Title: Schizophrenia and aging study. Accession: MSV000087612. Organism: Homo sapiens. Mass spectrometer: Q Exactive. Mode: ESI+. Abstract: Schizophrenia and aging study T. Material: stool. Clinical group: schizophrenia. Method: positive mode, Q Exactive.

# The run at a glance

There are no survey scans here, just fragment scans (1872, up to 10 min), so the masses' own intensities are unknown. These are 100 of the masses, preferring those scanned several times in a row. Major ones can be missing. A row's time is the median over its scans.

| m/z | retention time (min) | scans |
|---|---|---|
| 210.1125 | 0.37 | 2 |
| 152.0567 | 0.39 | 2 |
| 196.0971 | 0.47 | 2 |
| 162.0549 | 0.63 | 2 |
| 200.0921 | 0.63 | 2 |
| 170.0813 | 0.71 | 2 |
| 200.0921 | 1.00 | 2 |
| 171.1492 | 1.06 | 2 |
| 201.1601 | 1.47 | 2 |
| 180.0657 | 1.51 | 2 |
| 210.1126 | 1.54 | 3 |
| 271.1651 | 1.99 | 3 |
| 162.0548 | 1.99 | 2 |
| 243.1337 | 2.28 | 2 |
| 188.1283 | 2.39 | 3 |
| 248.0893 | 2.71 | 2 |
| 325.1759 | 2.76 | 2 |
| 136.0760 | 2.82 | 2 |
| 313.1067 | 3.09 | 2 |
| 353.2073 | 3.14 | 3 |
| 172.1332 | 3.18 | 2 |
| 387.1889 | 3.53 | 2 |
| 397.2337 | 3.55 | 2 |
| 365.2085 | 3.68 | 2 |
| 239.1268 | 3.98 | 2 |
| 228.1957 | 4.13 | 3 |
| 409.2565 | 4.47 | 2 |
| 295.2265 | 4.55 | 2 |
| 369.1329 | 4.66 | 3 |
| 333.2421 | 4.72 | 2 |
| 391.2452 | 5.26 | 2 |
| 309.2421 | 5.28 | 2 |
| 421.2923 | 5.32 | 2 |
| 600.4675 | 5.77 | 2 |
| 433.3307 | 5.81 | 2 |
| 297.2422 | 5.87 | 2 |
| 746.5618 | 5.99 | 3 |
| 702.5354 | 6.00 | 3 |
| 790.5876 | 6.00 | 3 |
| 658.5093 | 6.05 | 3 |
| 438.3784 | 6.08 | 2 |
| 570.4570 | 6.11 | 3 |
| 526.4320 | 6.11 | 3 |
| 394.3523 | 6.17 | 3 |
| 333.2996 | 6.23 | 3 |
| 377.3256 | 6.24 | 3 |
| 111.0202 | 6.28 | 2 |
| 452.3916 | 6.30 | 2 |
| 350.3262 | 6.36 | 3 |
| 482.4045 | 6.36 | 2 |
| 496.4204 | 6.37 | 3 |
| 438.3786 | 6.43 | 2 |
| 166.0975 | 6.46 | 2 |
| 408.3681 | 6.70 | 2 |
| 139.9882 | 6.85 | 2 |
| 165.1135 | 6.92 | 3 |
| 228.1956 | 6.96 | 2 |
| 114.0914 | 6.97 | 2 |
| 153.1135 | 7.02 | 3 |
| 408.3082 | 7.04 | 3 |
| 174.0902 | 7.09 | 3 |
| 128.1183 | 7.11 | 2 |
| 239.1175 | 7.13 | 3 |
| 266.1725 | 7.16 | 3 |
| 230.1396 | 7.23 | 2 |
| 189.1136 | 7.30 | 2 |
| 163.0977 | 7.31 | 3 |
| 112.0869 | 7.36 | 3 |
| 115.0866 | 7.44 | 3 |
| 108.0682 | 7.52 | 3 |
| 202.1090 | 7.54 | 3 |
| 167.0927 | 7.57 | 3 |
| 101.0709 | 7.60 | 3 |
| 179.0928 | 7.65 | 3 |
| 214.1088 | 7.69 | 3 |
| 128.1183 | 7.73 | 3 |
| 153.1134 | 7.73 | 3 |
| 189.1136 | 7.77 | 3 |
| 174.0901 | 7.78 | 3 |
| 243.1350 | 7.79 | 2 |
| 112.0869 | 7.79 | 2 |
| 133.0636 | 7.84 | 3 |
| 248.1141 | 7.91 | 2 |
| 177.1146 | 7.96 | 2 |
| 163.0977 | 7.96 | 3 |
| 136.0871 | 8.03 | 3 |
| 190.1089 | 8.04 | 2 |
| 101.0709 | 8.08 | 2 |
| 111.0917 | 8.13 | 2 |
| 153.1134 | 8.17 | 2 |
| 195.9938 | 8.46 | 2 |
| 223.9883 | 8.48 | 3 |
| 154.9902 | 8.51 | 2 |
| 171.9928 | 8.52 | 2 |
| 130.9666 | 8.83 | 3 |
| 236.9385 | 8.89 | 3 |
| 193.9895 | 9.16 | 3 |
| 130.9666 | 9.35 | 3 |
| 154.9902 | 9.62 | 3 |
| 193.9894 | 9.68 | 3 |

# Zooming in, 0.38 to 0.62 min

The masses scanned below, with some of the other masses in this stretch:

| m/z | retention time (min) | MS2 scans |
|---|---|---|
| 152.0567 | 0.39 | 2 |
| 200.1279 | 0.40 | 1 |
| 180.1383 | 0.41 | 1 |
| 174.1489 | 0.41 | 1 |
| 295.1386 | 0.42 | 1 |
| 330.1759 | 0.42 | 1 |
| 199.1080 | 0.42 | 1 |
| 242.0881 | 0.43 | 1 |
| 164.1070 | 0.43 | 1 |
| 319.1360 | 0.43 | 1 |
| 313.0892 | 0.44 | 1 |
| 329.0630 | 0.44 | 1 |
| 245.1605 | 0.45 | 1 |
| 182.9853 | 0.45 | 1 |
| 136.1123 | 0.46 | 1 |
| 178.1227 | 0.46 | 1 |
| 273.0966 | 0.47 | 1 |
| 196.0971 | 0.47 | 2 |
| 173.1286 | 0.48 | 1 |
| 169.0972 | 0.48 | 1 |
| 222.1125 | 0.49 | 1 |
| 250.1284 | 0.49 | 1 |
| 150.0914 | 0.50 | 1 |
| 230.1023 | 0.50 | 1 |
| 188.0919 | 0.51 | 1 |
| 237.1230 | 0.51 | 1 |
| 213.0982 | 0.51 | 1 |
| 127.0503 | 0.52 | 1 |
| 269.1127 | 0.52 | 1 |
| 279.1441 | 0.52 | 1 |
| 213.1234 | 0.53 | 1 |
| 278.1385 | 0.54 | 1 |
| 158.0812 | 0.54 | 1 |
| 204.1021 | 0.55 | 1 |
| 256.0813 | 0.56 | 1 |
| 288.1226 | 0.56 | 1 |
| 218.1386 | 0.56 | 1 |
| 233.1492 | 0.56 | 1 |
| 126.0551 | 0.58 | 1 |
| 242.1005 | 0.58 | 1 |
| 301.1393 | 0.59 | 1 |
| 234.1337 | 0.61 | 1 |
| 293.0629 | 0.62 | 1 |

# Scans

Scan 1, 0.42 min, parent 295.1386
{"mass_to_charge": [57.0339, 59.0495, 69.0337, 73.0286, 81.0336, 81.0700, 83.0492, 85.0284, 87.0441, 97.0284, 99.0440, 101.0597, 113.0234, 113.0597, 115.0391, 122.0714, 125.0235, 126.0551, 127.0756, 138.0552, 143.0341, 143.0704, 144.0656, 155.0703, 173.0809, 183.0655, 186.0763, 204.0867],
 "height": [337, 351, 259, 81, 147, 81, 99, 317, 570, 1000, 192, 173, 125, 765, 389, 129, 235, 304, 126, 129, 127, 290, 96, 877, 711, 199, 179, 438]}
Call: C12H23O8+; most likely C12H22O8 as [M+H]+. No structure assigned.
Peak formulas, by exact mass: 57.0339 = C3H5O+; 59.0495 = C3H7O+; 69.0337 = C4H5O+; 73.0286 = C3H5O2+; 81.0336 = C5H5O+; 81.0700 = C6H9+; 83.0492 = C5H7O+; 85.0284 = C4H5O2+; 87.0441 = C4H7O2+; 97.0284 = C5H5O2+; 99.0440 = C5H7O2+; 101.0597 = C5H9O2+; 113.0234 = C5H5O3+; 113.0597 = C6H9O2+; 115.0391 = C5H7O3+; 125.0235 = C6H5O3+; 127.0756 = C7H11O2+; 143.0341 = C6H7O4+; 143.0704 = C7H11O3+; 155.0703 = C8H11O3+; 173.0809 = C8H13O4+; 183.0655 = C9H11O4+

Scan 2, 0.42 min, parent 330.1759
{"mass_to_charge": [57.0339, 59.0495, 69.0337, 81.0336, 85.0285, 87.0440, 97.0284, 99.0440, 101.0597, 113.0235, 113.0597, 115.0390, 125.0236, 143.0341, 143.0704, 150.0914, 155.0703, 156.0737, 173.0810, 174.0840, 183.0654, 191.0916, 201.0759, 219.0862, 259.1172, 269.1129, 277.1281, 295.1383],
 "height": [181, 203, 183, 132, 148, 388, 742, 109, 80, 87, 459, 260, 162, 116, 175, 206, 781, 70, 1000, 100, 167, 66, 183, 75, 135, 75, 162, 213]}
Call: Composition C12H28NO9+; not identified further.
Peak formulas, by exact mass: 57.0339 = C3H5O+; 59.0495 = C3H7O+; 69.0337 = C4H5O+; 81.0336 = C5H5O+; 85.0285 = C4H5O2+; 87.0440 = C4H7O2+; 97.0284 = C5H5O2+; 99.0440 = C5H7O2+; 101.0597 = C5H9O2+; 113.0235 = C5H5O3+; 113.0597 = C6H9O2+; 115.0390 = C5H7O3+; 125.0236 = C6H5O3+; 143.0341 = C6H7O4+; 143.0704 = C7H11O3+; 150.0914 = C9H12NO+; 155.0703 = C8H11O3+; 173.0810 = C8H13O4+; 183.0654 = C9H11O4+; 201.0759 = C9H13O5+; 219.0862 = C9H15O6+; 259.1172 = C12H19O6+; 277.1281 = C12H21O7+ loss of 2 H2O + NH3; 295.1383 = C12H23O8+ loss of H2O + NH3

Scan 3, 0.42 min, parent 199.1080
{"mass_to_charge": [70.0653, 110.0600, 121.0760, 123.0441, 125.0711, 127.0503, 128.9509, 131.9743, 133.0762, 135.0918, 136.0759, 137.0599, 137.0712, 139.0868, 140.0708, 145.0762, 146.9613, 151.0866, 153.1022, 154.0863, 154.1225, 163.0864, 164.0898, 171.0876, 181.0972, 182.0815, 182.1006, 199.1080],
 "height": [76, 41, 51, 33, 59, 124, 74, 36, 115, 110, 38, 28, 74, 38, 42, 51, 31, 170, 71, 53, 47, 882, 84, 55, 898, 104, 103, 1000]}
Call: C9H15N2O3+; most likely C9H14N2O3 as [M+H]+. No structure assigned.
Peak formulas, by exact mass: 70.0653 = C4H8N+; 110.0600 = C6H8NO+ loss of C3H7NO2; 121.0760 = C7H9N2+ loss of C2H6O3; 125.0711 = C6H9N2O+ loss of C3H6O2; 127.0503 = C5H7N2O2+ loss of C4H8O; 133.0762 = C8H9N2+; 135.0918 = C8H11N2+ loss of CH2O2 + H2O; 136.0759 = C8H10NO+ loss of CH5NO2; 137.0712 = C7H9N2O+ loss of C2H6O2; 139.0868 = C7H11N2O+ loss of C2H4O2; 140.0708 = C7H10NO2+ loss of C2H5NO; 145.0762 = C9H9N2+ loss of 3 H2O; 151.0866 = C8H11N2O+ loss of CH4O2; 153.1022 = C8H13N2O+ loss of CH2O2; 154.0863 = C8H12NO2+ loss of CH3NO; 163.0864 = C9H11N2O+ loss of 2 H2O; 181.0972 = C9H13N2O2+ loss of H2O; 182.0815 = C9H12NO3+ loss of NH3; 199.1080 = C9H15N2O3+ precursor
Candidates for C9H14N2O3 [M+H]+, with the chance of each: 2-Methyl-3-(2',3',4'-trihydroxybutyl)pyrazine, Cc1nccnc1CC(O)C(O)CO, p=0.08; 4-(6-methylpyrazin-2-yl)butane-1,2,3-triol, Cc1cncc(CC(O)C(O)CO)n1, p=0.04; none of these, p=0.88

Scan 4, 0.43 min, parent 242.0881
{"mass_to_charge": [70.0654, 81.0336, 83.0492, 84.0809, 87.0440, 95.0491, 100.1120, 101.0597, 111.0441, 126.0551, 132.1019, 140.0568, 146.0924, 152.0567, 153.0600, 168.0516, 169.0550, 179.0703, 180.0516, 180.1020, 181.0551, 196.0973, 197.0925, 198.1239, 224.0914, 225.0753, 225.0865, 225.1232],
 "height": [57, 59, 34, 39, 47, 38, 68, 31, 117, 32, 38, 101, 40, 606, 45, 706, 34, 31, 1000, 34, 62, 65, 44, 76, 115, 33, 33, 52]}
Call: [M+H]+ of C8H11N5O4; best candidate, uncertain: Nc1nc2c([nH]c(=O)n2COCCO)c(=O)[nH]1.
Peak formulas, by exact mass: 70.0654 = C4H8N+; 81.0336 = C5H5O+; 87.0440 = C4H7O2+; 152.0567 = C5H6N5O+ loss of C3H6O3; 168.0516 = C5H6N5O2+ loss of C3H6O2; 180.0516 = C6H6N5O2+ loss of C2H6O2
Candidates for C8H11N5O4 [M+H]+, with the chance of each: Nc1nc2c([nH]c(=O)n2COCCO)c(=O)[nH]1, p=0.53; none of these, p=0.47

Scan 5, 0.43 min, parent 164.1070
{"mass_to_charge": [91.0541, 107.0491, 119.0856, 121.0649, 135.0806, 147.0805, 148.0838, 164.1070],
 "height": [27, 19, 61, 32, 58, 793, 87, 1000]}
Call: Composition C10H14NO+; not identified further. Likely class: Tetrahydroisoquinolines.
Peak formulas, by exact mass: 119.0856 = C9H11+ loss of CH3NO; 121.0649 = C8H9O+ loss of C2H5N; 135.0806 = C9H11O+ loss of CH3N; 147.0805 = C10H11O+ loss of NH3; 164.1070 = C10H14NO+ precursor

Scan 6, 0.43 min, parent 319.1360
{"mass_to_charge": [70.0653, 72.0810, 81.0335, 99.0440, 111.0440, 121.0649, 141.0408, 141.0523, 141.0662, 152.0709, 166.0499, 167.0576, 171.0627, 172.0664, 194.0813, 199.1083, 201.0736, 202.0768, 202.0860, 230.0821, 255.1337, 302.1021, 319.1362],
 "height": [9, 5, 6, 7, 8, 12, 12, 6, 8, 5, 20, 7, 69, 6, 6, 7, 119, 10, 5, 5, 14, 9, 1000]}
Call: Best ion formula, uncertain: C12H24NaO8+.
Peak formulas, by exact mass: 81.0335 = C5H5O+; 99.0440 = C5H7O2+; 111.0440 = C6H7O2+; 121.0649 = C8H9O+; 141.0523 = C5H10NaO3+; 171.0627 = C6H12NaO4+; 201.0736 = C7H14NaO5+; 319.1362 = C12H24NaO8+ precursor

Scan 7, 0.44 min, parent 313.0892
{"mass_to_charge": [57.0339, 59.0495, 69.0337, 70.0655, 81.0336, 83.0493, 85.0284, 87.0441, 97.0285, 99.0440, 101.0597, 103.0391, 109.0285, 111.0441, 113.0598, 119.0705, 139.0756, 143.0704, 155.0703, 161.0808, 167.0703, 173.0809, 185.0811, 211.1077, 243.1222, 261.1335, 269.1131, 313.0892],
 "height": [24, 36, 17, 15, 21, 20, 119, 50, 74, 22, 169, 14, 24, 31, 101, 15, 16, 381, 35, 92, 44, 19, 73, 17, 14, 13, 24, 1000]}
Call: Composition C12H18NaO8+; not identified further. Another ion of the same compound would help confirm this.
Peak formulas, by exact mass: 57.0339 = C3H5O+; 59.0495 = C3H7O+; 69.0337 = C4H5O+; 81.0336 = C5H5O+; 83.0493 = C5H7O+; 85.0284 = C4H5O2+; 87.0441 = C4H7O2+; 97.0285 = C5H5O2+; 99.0440 = C5H7O2+; 101.0597 = C5H9O2+; 109.0285 = C6H5O2+; 111.0441 = C6H7O2+; 113.0598 = C6H9O2+; 139.0756 = C8H11O2+; 143.0704 = C7H11O3+; 155.0703 = C8H11O3+; 161.0808 = C7H13O4+; 167.0703 = C9H11O3+; 173.0809 = C8H13O4+; 185.0811 = C9H13O4+; 313.0892 = C12H18NaO8+ precursor

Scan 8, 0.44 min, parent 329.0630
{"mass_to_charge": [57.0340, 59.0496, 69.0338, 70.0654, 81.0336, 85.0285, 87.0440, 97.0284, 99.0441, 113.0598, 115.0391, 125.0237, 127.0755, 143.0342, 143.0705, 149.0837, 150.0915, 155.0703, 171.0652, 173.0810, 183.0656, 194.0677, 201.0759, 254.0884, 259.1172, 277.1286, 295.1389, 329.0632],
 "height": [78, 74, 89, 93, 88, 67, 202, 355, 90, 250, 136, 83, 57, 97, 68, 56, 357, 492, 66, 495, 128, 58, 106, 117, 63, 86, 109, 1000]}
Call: Small ions: 173.0810 C8H13O4+, 171.0652 C8H11O4+, 155.0703 C8H11O3+, 150.0915 C9H12NO+, 143.0705 C7H11O3+, 143.0342 C6H7O4+, 127.0755 C7H11O2+, 125.0237 C6H5O3+, 115.0391 C5H7O3+, 113.0598 C6H9O2+, 99.0441 C5H7O2+, 97.0284 C5H5O2+, 87.0440 C4H7O2+, 85.0285 C4H5O2+, 81.0336 C5H5O+, 70.0654 C4H8N+, 69.0338 C4H5O+, 59.0496 C3H7O+, 57.0340 C3H5O+. Formula: undetermined. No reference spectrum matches.

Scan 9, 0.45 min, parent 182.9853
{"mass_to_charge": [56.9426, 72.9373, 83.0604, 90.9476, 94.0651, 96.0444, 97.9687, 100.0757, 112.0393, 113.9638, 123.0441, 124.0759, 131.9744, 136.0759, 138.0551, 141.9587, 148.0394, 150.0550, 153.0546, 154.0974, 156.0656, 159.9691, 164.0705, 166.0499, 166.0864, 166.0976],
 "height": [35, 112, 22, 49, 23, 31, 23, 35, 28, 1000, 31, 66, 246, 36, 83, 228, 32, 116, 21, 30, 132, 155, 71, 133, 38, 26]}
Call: Likely inorganic or metal-containing ion.

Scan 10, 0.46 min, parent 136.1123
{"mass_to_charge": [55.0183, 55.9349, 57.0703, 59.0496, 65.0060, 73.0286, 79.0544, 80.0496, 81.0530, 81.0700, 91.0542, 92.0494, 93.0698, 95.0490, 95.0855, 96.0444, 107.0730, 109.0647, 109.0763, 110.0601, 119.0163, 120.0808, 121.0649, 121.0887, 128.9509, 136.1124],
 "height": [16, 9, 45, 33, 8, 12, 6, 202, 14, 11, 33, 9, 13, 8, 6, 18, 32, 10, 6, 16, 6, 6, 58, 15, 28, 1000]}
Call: Composition C9H14N+; not identified further.
Peak formulas, by exact mass: 57.0703 = C4H9+ loss of C5H5N; 80.0496 = C5H6N+ loss of C4H8; 81.0700 = C6H9+ loss of C3H5N; 91.0542 = C7H7+ loss of C2H7N; 92.0494 = C6H6N+ loss of C3H8; 93.0698 = C7H9+ loss of C2H5N; 107.0730 = C7H9N+•; 136.1124 = C9H14N+ precursor

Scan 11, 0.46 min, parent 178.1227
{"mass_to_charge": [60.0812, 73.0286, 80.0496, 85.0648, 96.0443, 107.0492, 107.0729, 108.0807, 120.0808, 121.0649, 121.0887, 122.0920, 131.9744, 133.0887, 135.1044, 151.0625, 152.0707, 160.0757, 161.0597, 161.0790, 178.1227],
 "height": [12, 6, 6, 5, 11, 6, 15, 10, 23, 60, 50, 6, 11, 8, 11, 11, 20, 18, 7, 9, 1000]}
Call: C11H16NO+; most likely C11H15NO as [M+H]+. No structure assigned.
Peak formulas, by exact mass: 60.0812 = C3H10N+; 80.0496 = C5H6N+ loss of C6H10O; 85.0648 = C5H9O+ loss of C6H7N; 96.0443 = C5H6NO+ loss of C6H10; 107.0492 = C7H7O+ loss of C4H9N; 107.0729 = C7H9N+•; 108.0807 = C7H10N+ loss of C4H6O; 120.0808 = C8H10N+ loss of C3H6O; 121.0649 = C8H9O+ loss of C3H7N; 121.0887 = C8H11N+•; 135.1044 = C9H13N+•; 178.1227 = C11H16NO+ precursor

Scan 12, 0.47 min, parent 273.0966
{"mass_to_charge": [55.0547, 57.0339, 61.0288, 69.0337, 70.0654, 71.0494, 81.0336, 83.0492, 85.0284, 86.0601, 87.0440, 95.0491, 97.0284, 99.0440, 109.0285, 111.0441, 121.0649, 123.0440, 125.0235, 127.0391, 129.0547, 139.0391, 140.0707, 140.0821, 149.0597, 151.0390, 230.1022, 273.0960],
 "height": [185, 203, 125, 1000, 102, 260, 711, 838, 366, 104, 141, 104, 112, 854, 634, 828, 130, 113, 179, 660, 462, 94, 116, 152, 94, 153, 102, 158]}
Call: Best formula C12H16O7 as [M+H]+; not identified further.
Peak formulas, by exact mass: 55.0547 = C4H7+; 57.0339 = C3H5O+; 61.0288 = C2H5O2+; 69.0337 = C4H5O+; 71.0494 = C4H7O+; 81.0336 = C5H5O+; 83.0492 = C5H7O+; 85.0284 = C4H5O2+; 87.0440 = C4H7O2+; 95.0491 = C6H7O+; 97.0284 = C5H5O2+; 99.0440 = C5H7O2+; 109.0285 = C6H5O2+; 111.0441 = C6H7O2+; 121.0649 = C8H9O+; 123.0440 = C7H7O2+; 125.0235 = C6H5O3+; 127.0391 = C6H7O3+; 129.0547 = C6H9O3+; 139.0391 = C7H7O3+; 149.0597 = C9H9O2+; 151.0390 = C8H7O3+; 273.0960 = C12H17O7+ precursor

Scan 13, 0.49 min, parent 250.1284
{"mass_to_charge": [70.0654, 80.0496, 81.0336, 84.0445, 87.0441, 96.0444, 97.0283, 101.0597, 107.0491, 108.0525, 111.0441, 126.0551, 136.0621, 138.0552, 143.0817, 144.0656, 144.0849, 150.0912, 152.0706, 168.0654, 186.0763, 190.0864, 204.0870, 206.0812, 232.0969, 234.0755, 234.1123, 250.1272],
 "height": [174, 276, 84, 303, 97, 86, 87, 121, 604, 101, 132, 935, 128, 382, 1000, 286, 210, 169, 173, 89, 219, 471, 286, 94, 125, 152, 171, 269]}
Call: Best ion formula, uncertain: C10H20NO6+.
Peak formulas, by exact mass: 70.0654 = C4H8N+; 80.0496 = C5H6N+; 81.0336 = C5H5O+; 84.0445 = C4H6NO+; 87.0441 = C4H7O2+; 96.0444 = C5H6NO+; 97.0283 = C5H5O2+; 101.0597 = C5H9O2+; 107.0491 = C7H7O+; 111.0441 = C6H7O2+; 126.0551 = C6H8NO2+; 138.0552 = C7H8NO2+; 144.0656 = C6H10NO3+; 150.0912 = C9H12NO+; 152.0706 = C8H10NO2+; 168.0654 = C8H10NO3+; 186.0763 = C8H12NO4+; 204.0870 = C8H14NO5+ loss of C2H6O; 250.1272 = C10H20NO6+ precursor
Candidates for C10H19NO6 [M+H]+, with the chance of each: CCOC1OC(CO)C(O)C(O)C1NC(C)=O, p=0.14; COC1OC(CO)C(O)C(OC)C1NC(C)=O, p=0.08; COCC1OC(O)C(NC(C)=O)C(OC)C1O, p=0.06; CC(C)C(=O)NC(C=O)C(O)C(O)C(O)CO, p=0.04; none of these, p=0.68

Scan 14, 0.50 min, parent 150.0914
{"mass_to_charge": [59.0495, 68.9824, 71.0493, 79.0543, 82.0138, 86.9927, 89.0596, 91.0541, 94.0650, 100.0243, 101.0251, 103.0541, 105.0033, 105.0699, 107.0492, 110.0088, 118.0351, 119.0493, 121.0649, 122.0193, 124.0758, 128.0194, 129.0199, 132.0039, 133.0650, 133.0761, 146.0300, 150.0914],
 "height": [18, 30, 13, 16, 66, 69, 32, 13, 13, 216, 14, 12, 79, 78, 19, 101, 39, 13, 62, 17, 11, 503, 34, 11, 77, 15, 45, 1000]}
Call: Best ion formula, uncertain: C9H12NO+. This scan alone may not settle the call.

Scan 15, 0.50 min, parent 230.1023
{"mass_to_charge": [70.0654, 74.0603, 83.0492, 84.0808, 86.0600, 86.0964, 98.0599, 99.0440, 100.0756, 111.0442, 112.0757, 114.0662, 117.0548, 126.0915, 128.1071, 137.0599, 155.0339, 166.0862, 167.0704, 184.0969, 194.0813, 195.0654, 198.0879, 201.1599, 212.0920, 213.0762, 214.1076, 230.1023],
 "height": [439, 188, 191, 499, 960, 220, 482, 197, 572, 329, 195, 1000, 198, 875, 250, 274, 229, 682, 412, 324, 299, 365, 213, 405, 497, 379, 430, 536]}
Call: Best ion formula, uncertain: C10H16NO5+.
Peak formulas, by exact mass: 70.0654 = C4H8N+; 74.0603 = C3H8NO+; 83.0492 = C5H7O+; 84.0808 = C5H10N+; 86.0600 = C4H8NO+; 86.0964 = C5H12N+; 98.0599 = C5H8NO+; 99.0440 = C5H7O2+; 100.0756 = C5H10NO+; 111.0442 = C6H7O2+; 112.0757 = C6H10NO+; 117.0548 = C5H9O3+; 126.0915 = C7H12NO+; 128.1071 = C7H14NO+; 137.0599 = C8H9O2+ loss of C2H7NO3; 155.0339 = C7H7O4+ loss of C3H9NO; 166.0862 = C9H12NO2+ loss of CH2O2 + H2O; 167.0704 = C9H11O3+ loss of CH5NO2; 184.0969 = C9H14NO3+ loss of CH2O2; 194.0813 = C10H12NO3+ loss of 2 H2O; 195.0654 = C10H11O4+ loss of H2O + NH3; 212.0920 = C10H14NO4+ loss of H2O; 213.0762 = C10H13O5+ loss of NH3; 230.1023 = C10H16NO5+ precursor

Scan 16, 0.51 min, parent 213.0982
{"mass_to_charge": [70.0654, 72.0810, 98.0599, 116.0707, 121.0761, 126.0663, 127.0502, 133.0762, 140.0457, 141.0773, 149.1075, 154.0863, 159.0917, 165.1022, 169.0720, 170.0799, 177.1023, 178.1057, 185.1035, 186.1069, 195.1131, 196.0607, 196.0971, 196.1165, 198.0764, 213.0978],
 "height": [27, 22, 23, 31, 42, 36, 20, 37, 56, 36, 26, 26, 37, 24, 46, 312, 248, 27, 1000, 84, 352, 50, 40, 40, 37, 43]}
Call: Best ion formula, uncertain: C8H13N4O3+.
Peak formulas, by exact mass: 121.0761 = C7H9N2+ loss of CH4N2O3; 140.0457 = C5H6N3O2+ loss of C3H7NO; 169.0720 = C6H9N4O2+ loss of C2H4O; 170.0799 = C6H10N4O2+•; 185.1035 = C7H13N4O2+ loss of CO; 213.0978 = C8H13N4O3+ precursor
Candidates for C8H12N4O3 [M+H]+, with the chance of each: CN(C=O)c1c(N)n(C)c(=O)n(C)c1=O, p=0.39; none of these, p=0.61

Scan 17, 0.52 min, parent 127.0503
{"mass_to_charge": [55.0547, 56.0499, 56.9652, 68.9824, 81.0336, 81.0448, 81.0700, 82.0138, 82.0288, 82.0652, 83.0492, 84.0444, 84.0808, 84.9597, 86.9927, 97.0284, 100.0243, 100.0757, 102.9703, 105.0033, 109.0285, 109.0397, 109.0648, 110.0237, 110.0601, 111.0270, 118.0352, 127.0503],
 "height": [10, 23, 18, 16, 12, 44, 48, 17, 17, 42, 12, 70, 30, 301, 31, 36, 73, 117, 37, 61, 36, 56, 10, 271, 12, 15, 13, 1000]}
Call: Likely Thymine, Cc1cnc(O)nc1O (C5H6N2O2, [M+H]+).

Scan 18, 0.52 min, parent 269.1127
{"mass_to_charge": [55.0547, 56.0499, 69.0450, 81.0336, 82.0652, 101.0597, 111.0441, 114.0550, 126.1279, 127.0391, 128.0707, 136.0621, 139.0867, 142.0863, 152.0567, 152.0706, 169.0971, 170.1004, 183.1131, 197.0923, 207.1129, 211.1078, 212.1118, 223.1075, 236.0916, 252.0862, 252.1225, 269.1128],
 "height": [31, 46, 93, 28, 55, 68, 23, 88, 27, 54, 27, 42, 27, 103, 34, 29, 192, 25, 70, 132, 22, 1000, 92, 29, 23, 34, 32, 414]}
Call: C12H17N2O5+; most likely C12H16N2O5 as [M+H]+. No structure assigned.
Peak formulas, by exact mass: 56.0499 = C3H6N+; 69.0450 = C3H5N2+; 82.0652 = C5H8N+; 101.0597 = C5H9O2+; 114.0550 = C5H8NO2+; 127.0391 = C6H7O3+; 142.0863 = C7H12NO2+; 169.0971 = C8H13N2O2+; 183.1131 = C9H15N2O2+ loss of C3H2O3; 197.0923 = C9H13N2O3+ loss of C3H4O2; 211.1078 = C10H15N2O3+ loss of C2H2O2; 269.1128 = C12H17N2O5+ precursor

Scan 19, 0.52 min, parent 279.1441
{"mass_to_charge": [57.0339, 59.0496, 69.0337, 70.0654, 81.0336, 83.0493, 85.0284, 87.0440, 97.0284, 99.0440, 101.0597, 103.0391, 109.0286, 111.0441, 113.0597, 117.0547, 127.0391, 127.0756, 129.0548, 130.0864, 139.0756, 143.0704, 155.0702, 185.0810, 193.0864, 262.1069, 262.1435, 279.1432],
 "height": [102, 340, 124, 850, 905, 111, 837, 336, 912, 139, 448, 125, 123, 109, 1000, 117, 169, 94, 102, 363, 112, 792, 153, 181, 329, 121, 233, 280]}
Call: Small ions: 143.0704 C7H11O3+, 130.0864 C6H12NO2+, 129.0548 C6H9O3+, 127.0756 C7H11O2+, 117.0547 C5H9O3+, 113.0597 C6H9O2+, 103.0391 C4H7O3+, 101.0597 C5H9O2+, 99.0440 C5H7O2+, 87.0440 C4H7O2+, 85.0284 C4H5O2+, 83.0493 C5H7O+, 70.0654 C4H8N+, 69.0337 C4H5O+, 59.0496 C3H7O+, 57.0339 C3H5O+. Formula: undetermined. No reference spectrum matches.

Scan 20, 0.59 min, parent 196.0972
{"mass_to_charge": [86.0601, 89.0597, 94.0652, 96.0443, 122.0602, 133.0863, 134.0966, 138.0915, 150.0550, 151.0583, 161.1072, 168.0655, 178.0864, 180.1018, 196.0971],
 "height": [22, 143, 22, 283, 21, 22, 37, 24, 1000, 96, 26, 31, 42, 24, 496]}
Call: C10H14NO3+; most likely C10H13NO3 as [M+H]+. No structure assigned.
Peak formulas, by exact mass: 89.0597 = C4H9O2+; 96.0443 = C5H6NO+; 150.0550 = C8H8NO2+ loss of C2H6O; 178.0864 = C10H12NO2+ loss of H2O; 196.0971 = C10H14NO3+ precursor

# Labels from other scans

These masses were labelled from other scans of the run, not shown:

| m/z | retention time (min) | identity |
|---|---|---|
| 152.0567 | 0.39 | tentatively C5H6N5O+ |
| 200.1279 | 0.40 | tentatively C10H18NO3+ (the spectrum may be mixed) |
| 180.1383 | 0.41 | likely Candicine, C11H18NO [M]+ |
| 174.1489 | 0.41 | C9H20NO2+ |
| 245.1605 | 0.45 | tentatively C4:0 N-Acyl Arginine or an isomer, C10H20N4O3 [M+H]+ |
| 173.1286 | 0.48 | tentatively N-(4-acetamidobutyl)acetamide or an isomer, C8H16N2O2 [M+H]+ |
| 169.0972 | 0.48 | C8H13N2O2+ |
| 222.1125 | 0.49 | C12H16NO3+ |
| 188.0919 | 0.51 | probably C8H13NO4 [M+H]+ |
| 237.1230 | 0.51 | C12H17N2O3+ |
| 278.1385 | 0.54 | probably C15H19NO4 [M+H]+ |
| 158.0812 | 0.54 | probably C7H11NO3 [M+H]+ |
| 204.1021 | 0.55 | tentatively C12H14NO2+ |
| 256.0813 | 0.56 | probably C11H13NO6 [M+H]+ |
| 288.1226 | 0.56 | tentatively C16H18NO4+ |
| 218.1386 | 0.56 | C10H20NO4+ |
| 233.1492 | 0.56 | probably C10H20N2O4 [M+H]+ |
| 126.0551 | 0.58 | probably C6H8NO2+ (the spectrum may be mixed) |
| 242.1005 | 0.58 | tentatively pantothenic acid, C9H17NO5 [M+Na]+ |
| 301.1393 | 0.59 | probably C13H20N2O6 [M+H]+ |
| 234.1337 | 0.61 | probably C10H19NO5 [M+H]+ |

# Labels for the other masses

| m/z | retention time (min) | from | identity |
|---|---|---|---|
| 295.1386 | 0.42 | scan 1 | probably C12H22O8 [M+H]+ |
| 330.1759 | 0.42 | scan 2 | C12H28NO9+ |
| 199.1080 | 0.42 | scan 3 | probably C9H14N2O3 [M+H]+ |
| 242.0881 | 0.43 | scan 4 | tentatively Nc1nc2c([nH]c(=O)n2COCCO)c(=O)[nH]1, C8H11N5O4 [M+H]+ |
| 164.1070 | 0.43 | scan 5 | C10H14NO+ |
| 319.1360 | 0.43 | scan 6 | tentatively C12H24NaO8+ |
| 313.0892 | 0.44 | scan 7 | probably C12H18NaO8+ |
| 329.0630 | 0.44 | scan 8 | unlabelled |
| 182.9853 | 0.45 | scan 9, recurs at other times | probably an inorganic or metal-containing ion (perhaps background, or a peak's tail) |
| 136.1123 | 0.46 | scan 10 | C9H14N+ |
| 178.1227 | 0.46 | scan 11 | probably C11H15NO [M+H]+ |
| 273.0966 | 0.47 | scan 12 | probably C12H16O7 [M+H]+ |
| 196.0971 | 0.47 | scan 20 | probably C10H13NO3 [M+H]+ |
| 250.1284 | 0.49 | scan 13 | tentatively C10H20NO6+ |
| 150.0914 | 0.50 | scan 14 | tentatively C9H12NO+ |
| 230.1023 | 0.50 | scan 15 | tentatively C10H16NO5+ |
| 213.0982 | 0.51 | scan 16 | tentatively C8H13N4O3+ |
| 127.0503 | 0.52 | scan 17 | likely Thymine, C5H6N2O2 [M+H]+ |
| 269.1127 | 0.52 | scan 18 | probably C12H16N2O5 [M+H]+ |
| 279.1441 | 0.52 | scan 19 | unlabelled |
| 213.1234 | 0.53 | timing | probably [M+NH4]+ of the molecule that gives 196.0971 (C10H13NO3) |
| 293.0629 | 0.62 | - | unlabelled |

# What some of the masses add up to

- At 0.47 min, 2 masses probably come from one molecule, C10H13NO3: 196.0971 [M+H]+ and 213.1234 [M+NH4]+.